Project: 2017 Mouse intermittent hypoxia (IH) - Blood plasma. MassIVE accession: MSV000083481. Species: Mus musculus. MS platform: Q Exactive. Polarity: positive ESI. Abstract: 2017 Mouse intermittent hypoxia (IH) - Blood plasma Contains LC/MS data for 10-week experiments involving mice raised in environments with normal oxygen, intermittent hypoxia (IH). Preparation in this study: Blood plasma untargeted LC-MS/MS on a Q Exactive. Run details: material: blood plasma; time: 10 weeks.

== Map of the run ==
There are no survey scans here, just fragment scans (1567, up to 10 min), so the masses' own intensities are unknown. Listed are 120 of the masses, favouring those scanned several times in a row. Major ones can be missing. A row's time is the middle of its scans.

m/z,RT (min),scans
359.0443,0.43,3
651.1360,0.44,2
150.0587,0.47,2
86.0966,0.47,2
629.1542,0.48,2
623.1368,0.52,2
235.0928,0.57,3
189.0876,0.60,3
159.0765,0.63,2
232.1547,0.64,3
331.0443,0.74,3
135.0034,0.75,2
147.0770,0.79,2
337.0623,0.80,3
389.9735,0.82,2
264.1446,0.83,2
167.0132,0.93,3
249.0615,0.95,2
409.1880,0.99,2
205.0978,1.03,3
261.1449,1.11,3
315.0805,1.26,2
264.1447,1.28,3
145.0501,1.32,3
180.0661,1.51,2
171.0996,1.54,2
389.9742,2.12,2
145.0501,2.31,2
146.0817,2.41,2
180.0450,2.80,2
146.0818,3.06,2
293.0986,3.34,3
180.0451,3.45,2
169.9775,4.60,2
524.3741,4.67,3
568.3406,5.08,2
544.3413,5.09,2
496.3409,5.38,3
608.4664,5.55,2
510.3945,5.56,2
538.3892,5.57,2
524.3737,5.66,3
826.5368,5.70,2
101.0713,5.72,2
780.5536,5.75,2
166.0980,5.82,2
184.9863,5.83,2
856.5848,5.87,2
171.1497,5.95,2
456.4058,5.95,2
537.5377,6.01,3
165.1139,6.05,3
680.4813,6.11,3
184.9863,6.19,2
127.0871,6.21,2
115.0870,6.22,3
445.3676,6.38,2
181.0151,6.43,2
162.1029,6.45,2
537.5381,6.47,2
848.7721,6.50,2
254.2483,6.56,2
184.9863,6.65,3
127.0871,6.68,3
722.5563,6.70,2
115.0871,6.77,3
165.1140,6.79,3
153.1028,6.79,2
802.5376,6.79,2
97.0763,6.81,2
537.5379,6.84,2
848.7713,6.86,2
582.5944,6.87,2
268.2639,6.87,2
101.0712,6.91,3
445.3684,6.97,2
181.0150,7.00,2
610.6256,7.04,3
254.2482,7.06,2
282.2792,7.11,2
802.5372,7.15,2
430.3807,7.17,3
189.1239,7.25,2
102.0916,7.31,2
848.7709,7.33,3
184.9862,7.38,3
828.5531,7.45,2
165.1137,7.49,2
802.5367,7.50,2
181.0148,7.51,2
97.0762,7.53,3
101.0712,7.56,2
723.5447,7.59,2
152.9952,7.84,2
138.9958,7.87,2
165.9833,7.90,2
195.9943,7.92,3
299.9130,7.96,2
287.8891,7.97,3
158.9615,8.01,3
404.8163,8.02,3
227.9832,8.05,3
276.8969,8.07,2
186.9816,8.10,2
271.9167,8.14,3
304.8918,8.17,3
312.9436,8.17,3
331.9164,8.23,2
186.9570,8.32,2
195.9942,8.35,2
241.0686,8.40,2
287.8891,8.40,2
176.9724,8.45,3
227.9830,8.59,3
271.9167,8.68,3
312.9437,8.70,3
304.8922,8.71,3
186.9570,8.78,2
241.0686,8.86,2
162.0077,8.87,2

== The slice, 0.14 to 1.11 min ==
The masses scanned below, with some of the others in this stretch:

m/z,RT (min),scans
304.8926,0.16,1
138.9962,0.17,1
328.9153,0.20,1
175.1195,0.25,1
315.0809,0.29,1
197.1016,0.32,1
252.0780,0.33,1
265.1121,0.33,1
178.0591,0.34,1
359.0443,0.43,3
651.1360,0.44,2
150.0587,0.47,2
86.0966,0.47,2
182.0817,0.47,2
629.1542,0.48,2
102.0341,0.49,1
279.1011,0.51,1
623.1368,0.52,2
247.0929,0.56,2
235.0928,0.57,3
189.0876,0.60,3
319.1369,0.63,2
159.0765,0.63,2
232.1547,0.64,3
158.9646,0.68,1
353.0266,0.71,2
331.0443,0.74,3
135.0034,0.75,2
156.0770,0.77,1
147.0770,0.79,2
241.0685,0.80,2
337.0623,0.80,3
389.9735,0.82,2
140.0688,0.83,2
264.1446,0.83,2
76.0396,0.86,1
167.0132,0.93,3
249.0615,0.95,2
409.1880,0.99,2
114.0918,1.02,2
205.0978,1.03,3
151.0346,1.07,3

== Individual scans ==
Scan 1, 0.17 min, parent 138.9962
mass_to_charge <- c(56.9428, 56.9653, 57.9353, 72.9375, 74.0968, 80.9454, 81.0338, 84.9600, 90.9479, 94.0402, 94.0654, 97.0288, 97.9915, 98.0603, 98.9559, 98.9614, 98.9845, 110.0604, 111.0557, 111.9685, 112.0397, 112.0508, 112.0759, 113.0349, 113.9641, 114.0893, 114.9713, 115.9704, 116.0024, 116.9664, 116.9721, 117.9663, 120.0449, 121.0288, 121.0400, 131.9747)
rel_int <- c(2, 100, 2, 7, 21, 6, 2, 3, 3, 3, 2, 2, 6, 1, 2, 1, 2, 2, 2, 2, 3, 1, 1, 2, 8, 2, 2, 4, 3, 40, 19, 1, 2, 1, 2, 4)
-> Likely inorganic or metal-containing ion. Confidence 0.80.

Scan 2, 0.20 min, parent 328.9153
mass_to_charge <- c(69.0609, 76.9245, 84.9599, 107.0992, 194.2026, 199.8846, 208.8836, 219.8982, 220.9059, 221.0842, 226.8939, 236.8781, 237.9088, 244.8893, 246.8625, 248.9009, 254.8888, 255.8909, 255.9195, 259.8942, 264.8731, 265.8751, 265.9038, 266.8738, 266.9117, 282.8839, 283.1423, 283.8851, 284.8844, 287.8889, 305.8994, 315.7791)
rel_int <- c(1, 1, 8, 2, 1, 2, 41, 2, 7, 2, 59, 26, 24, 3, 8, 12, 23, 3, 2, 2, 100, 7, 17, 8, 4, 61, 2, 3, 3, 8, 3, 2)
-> Likely inorganic or metal-containing ion. Confidence 0.80.

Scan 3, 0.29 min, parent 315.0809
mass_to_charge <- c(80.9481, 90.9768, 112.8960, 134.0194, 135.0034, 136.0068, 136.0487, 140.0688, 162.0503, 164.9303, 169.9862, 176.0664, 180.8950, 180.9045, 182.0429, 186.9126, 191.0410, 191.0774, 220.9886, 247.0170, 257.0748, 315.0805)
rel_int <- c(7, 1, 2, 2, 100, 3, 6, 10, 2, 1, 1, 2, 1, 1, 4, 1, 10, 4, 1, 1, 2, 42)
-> Likely EDTA, O=C(O)CN(CCN(CC(=O)O)CC(=O)O)CC(=O)O (C10H16N2O8, [M+Na]+). Confidence 0.83. Likely class: Carboxylic acids and derivatives.
Candidates for C10H16N2O8 [M+Na]+, with the chance of each:
  EDTA, O=C(O)CN(CCN(CC(=O)O)CC(=O)O)CC(=O)O (0.83)
  O=CC(O)N(CCN(CC(=O)O)CC(=O)O)CC(=O)O (0.05)
  none of these (0.12)
Peak formulas, by exact mass:
  315.0805: C10H16N2NaO8+ (precursor)
  140.0688: C5H11NNaO2+
  135.0034: C2H3N2O5+

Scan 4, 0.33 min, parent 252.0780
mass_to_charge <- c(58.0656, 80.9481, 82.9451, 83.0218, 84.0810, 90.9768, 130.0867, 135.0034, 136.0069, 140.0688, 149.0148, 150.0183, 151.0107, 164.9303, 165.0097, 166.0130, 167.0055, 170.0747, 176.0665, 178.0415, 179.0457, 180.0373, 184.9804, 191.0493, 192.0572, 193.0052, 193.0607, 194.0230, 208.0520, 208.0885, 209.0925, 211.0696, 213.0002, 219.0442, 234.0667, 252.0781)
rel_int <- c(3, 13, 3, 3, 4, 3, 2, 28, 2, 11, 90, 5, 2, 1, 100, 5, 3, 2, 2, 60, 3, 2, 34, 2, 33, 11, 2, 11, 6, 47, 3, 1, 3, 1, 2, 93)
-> [M+Na]+ of C9H15N3O2S; a weak lead is Ergothioneine, C[N+](C)(C)C(Cc1cnc([S-])[nH]1)C(=O)O or something close to it. Confidence 0.52.
Candidates for C9H15N3O2S [M+Na]+, with the chance of each:
  Ergothioneine, C[N+](C)(C)C(Cc1cnc([S-])[nH]1)C(=O)O (0.45)
  none of these (0.55)
Peak formulas, by exact mass:
  252.0781: C9H15N3NaO2S+ (precursor)
  208.0885: C8H15N3NaS+ (loss of CO2)
  208.0520: C7H11N3NaOS+ (loss of C2H4O)
  193.0052: C6H6N2NaO2S+ (loss of C3H9N)
  192.0572: C7H11N3NaS+ (loss of C2H4O2)
  178.0415: C6H9N3NaS+ (loss of C3H6O2)
  165.0097: C5H6N2NaOS+ (loss of C4H9NO)
  149.0148: C5H6N2NaS+
  140.0688: C5H11NNaO2+
  135.0034: C3H2N3NaO2+•

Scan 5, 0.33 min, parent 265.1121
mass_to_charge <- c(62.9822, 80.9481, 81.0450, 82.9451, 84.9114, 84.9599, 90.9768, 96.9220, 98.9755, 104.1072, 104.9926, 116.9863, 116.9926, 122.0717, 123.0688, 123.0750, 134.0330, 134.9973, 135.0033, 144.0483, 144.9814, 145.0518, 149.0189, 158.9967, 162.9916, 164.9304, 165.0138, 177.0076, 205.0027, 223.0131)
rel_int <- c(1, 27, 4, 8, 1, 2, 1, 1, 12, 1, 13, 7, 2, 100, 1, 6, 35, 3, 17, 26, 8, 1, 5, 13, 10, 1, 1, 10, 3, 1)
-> The ion is C12H17N4OS+. Some main peaks are unassigned, so the spectrum may be mixed.

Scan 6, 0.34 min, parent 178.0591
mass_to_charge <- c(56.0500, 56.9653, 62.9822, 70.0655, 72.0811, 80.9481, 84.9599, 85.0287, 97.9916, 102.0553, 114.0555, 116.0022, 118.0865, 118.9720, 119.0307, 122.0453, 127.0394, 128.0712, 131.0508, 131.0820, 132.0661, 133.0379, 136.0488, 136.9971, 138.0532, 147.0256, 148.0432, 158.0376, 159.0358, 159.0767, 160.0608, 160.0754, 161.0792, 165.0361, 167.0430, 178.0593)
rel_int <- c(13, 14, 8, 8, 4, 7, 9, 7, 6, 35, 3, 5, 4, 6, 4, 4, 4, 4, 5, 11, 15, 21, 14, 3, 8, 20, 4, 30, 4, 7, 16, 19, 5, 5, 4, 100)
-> The ion is C6H9N3NaO2+. This ion alone may not settle the call.

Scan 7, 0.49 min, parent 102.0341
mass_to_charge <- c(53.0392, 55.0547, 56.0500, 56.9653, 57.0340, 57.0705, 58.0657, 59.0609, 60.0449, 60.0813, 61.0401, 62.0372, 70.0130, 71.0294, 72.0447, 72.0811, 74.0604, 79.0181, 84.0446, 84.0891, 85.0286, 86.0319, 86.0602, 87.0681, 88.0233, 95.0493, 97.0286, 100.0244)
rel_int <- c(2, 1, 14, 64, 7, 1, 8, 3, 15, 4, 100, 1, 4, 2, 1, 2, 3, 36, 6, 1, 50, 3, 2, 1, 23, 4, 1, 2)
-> No confident formula. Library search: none.

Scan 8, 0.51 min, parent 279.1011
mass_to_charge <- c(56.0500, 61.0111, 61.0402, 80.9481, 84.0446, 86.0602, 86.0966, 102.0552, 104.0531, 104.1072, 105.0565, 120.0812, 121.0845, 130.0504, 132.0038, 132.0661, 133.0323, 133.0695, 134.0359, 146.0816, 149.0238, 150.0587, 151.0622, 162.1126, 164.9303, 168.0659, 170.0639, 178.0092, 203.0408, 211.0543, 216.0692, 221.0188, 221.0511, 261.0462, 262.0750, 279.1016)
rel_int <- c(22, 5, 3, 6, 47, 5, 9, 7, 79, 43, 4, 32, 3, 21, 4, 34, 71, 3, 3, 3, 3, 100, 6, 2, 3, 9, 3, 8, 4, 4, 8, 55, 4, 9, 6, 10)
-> Tentatively gamma-Glutamylmethionine, CSCCC(NC(=O)CCC(N)C(=O)O)C(=O)O (C10H18N2O5S, [M+H]+). Confidence 0.64. Likely class: Carboxylic acids and derivatives.
Candidates for C10H18N2O5S [M+H]+, with the chance of each:
  gamma-Glutamylmethionine, CSCCC(NC(=O)CCC(N)C(=O)O)C(=O)O (0.64)
  none of these (0.36)
Peak formulas, by exact mass:
  279.1016: C10H19N2O5S+ (precursor)
  262.0750: C10H16NO5S+ (loss of NH3)
  216.0692: C9H14NO3S+ (loss of CH5NO2)
  211.0543: C9H11N2O2S+
  168.0659: C8H10NO3+
  150.0587: C5H12NO2S+
  133.0323: C5H9O2S+
  132.0661: C5H10NO3+
  130.0504: C5H8NO3+
  120.0812: C8H10N+
  104.1072: C5H14NO+
  104.0531: C4H10NS+
  102.0552: C4H8NO2+
  86.0966: C5H12N+
  86.0602: C4H8NO+
  84.0446: C4H6NO+
  61.0111: C2H5S+
  56.0500: C3H6N+

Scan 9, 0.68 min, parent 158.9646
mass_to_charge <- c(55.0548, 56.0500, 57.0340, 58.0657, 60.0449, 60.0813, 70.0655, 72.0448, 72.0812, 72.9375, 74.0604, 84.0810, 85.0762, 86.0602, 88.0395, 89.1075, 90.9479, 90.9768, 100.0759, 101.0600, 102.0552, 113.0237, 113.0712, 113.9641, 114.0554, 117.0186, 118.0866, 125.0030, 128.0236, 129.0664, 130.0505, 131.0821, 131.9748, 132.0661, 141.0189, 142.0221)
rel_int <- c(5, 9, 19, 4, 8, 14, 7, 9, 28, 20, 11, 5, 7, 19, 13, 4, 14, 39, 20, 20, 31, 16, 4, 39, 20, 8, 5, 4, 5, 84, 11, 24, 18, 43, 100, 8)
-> No confident formula. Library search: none.

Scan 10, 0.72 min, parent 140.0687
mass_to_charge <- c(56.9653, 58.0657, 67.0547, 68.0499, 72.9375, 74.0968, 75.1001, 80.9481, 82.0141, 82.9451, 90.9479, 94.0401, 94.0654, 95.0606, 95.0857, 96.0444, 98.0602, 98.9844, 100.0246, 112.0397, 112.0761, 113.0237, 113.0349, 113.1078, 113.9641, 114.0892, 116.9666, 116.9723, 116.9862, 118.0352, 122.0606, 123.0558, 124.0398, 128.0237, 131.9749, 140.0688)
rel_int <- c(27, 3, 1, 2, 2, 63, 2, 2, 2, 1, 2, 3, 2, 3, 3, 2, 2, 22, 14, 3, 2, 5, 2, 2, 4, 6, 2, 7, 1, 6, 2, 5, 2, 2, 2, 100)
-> By mass alone: 58.0657 C3H8N+. No confident formula. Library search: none.

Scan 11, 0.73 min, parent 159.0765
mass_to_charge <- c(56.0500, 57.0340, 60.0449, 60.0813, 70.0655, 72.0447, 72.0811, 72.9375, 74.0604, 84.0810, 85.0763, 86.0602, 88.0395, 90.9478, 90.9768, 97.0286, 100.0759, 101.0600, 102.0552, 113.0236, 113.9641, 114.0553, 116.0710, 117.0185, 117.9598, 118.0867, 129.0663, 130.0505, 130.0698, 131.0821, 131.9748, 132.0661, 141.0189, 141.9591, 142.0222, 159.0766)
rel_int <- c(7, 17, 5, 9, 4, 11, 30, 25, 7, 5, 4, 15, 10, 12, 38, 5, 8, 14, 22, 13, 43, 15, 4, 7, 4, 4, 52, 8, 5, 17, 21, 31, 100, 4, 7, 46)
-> The ion is C6H11N2O3+. Confidence 0.92.
Peak formulas, by exact mass:
  159.0766: C6H11N2O3+ (precursor)
  132.0661: C5H10NO3+ (loss of HCN)
  131.0821: C5H11N2O2+ (loss of CO)
  130.0505: C5H8NO3+ (loss of CH3N)
  129.0663: C5H9N2O2+ (loss of CH2O)
  114.0553: C5H8NO2+ (loss of CH3NO)
  113.0236: C5H5O3+ (loss of CH6N2)
  102.0552: C4H8NO2+ (loss of C2H3NO)
  101.0600: C5H9O2+ (loss of CH2N2O)
  100.0759: C5H10NO+ (loss of CHNO2)
  97.0286: C5H5O2+ (loss of CH6N2O)
  88.0395: C3H6NO2+ (loss of C3H5NO)
  86.0602: C4H8NO+ (loss of C2H3NO2)
  85.0763: C4H9N2+ (loss of C2H2O3)
  84.0810: C5H10N+ (loss of CHNO3)
  74.0604: C3H8NO+ (loss of C3H3NO2)
  72.0811: C4H10N+ (loss of C2HNO3)
  72.0447: C3H6NO+ (loss of C3H5NO2)
  70.0655: C4H8N+ (loss of C2H3NO3)
  60.0813: C3H10N+ (loss of C3HNO3)
  60.0449: C2H6NO+ (loss of C4H5NO2)
  57.0340: C3H5O+
  56.0500: C3H6N+

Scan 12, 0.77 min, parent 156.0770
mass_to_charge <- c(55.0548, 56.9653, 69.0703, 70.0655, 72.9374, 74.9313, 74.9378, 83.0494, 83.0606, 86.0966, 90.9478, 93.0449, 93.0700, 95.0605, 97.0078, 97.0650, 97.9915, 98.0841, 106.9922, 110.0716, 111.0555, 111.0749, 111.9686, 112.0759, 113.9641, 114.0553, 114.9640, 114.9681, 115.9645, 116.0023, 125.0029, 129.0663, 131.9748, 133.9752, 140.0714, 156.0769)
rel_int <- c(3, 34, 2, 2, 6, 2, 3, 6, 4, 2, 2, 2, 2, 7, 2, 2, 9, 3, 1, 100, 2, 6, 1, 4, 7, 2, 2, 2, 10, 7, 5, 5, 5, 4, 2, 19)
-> Tentatively histidine, NC(Cc1c[nH]cn1)C(=O)O (C6H9N3O2, [M+H]+). Confidence 0.65. Likely class: Carboxylic acids and derivatives.
Candidates for C6H9N3O2 [M+H]+, with the chance of each:
  histidine, NC(Cc1c[nH]cn1)C(=O)O (0.65)
  none of these (0.35)
Peak formulas, by exact mass:
  156.0769: C6H10N3O2+ (precursor)
  129.0663: C5H9N2O2+ (loss of HCN)
  110.0716: C5H8N3+ (loss of CH2O2)
  95.0605: C5H7N2+ (loss of CH3NO2)
  83.0606: C4H7N2+ (loss of C2H3NO2)
  83.0494: C5H7O+ (loss of CH3N3O)

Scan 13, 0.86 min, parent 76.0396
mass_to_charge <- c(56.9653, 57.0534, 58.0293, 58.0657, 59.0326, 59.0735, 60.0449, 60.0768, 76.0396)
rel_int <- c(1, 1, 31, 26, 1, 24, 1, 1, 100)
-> The ion is C2H6NO2+. A better scan would help confirm this.

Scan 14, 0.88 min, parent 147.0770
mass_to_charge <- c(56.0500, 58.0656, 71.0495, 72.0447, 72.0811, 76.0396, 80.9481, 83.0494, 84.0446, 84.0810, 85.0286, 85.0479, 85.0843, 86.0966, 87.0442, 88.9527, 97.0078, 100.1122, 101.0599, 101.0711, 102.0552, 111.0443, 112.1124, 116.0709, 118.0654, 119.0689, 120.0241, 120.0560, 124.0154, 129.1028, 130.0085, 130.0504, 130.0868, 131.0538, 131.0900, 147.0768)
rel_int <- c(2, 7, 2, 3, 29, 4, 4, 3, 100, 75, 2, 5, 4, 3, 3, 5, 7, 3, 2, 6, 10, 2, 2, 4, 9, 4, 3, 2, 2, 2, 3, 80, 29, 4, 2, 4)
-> Likely Glutamine, NC(=O)CCC(N)C(=O)O (C5H10N2O3, [M+H]+). Confidence 0.87. Likely class: Carboxylic acids and derivatives.
Candidates for C5H10N2O3 [M+H]+, with the chance of each:
  Glutamine, NC(=O)CCC(N)C(=O)O (0.87)
  none of these (0.13)
Peak formulas, by exact mass:
  147.0768: C5H11N2O3+ (precursor)
  130.0504: C5H8NO3+ (loss of NH3)
  102.0552: C4H8NO2+ (loss of CH3NO)
  101.0711: C4H9N2O+ (loss of CH2O2)
  84.0446: C4H6NO+ (loss of CH5NO2)
  72.0811: C4H10N+ (loss of CHNO3)
  58.0656: C3H8N+ (loss of C2H3NO3)

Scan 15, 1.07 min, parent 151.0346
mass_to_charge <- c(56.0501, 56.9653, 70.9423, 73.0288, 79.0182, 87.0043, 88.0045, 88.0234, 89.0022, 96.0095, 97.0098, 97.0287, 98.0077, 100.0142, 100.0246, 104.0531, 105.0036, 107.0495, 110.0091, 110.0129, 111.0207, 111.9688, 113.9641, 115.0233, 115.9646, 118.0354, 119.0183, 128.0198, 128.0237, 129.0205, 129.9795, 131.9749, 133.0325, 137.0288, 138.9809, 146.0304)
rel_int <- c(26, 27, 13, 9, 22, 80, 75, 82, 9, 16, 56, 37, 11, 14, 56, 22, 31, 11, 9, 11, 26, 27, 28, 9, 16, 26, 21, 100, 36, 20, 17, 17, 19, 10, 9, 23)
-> By mass alone: 73.0288 C3H5O2+. No confident formula. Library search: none.

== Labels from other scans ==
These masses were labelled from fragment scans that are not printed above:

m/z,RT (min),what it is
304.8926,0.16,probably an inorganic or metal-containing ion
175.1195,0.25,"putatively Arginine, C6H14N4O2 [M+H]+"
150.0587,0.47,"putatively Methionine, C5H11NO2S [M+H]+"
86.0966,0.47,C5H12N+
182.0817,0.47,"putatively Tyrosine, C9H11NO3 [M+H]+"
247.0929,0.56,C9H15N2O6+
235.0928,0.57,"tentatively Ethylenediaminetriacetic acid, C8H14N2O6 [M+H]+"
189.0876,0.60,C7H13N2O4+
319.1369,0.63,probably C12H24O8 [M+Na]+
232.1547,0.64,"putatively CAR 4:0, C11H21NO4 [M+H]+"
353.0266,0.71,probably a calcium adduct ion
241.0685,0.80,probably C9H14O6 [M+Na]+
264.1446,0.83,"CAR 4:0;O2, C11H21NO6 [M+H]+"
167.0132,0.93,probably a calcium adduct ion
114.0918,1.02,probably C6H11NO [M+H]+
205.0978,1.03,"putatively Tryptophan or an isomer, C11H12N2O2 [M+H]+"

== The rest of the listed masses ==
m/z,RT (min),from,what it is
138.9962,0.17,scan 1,probably an inorganic or metal-containing ion
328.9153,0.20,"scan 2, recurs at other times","probably an inorganic or metal-containing ion (perhaps background, or a peak's tail)"
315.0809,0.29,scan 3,"likely EDTA, C10H16N2O8 [M+Na]+, usually a lab contaminant"
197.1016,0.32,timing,probably [M+Na]+ of the molecule that gives 175.1195 (putatively Arginine)
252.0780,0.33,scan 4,"tentatively Ergothioneine or an isomer, C9H15N3O2S [M+Na]+"
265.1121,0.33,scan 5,probably C12H17N4OS+ (the spectrum may be mixed)
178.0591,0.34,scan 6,probably C6H9N3NaO2+
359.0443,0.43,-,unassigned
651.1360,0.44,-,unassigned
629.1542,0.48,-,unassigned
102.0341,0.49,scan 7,unassigned
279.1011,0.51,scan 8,"tentatively gamma-Glutamylmethionine, C10H18N2O5S [M+H]+"
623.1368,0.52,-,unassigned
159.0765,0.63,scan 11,C6H11N2O3+
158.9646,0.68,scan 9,unassigned
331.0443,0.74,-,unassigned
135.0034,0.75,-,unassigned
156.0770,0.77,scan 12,"tentatively histidine, C6H9N3O2 [M+H]+"
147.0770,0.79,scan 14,"likely Glutamine, C5H10N2O3 [M+H]+"
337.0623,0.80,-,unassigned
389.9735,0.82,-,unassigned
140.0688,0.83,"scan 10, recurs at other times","unassigned (perhaps background, or a peak's tail)"
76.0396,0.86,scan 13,probably C2H6NO2+
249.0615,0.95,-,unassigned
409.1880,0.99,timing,probably [2M+H]+ of the molecule that gives 205.0978 (putatively Tryptophan or an isomer)
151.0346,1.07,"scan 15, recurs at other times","unassigned (perhaps background, or a peak's tail)"

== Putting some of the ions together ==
- At 0.25 min, 2 masses probably come from one molecule, putatively Arginine (C6H14N4O2): 175.1195 [M+H]+ and 197.1016 [M+Na]+.
- At 1.03 min, 2 masses probably come from one molecule, putatively Tryptophan or an isomer (C11H12N2O2): 205.0978 [M+H]+ and 409.1880 [2M+H]+.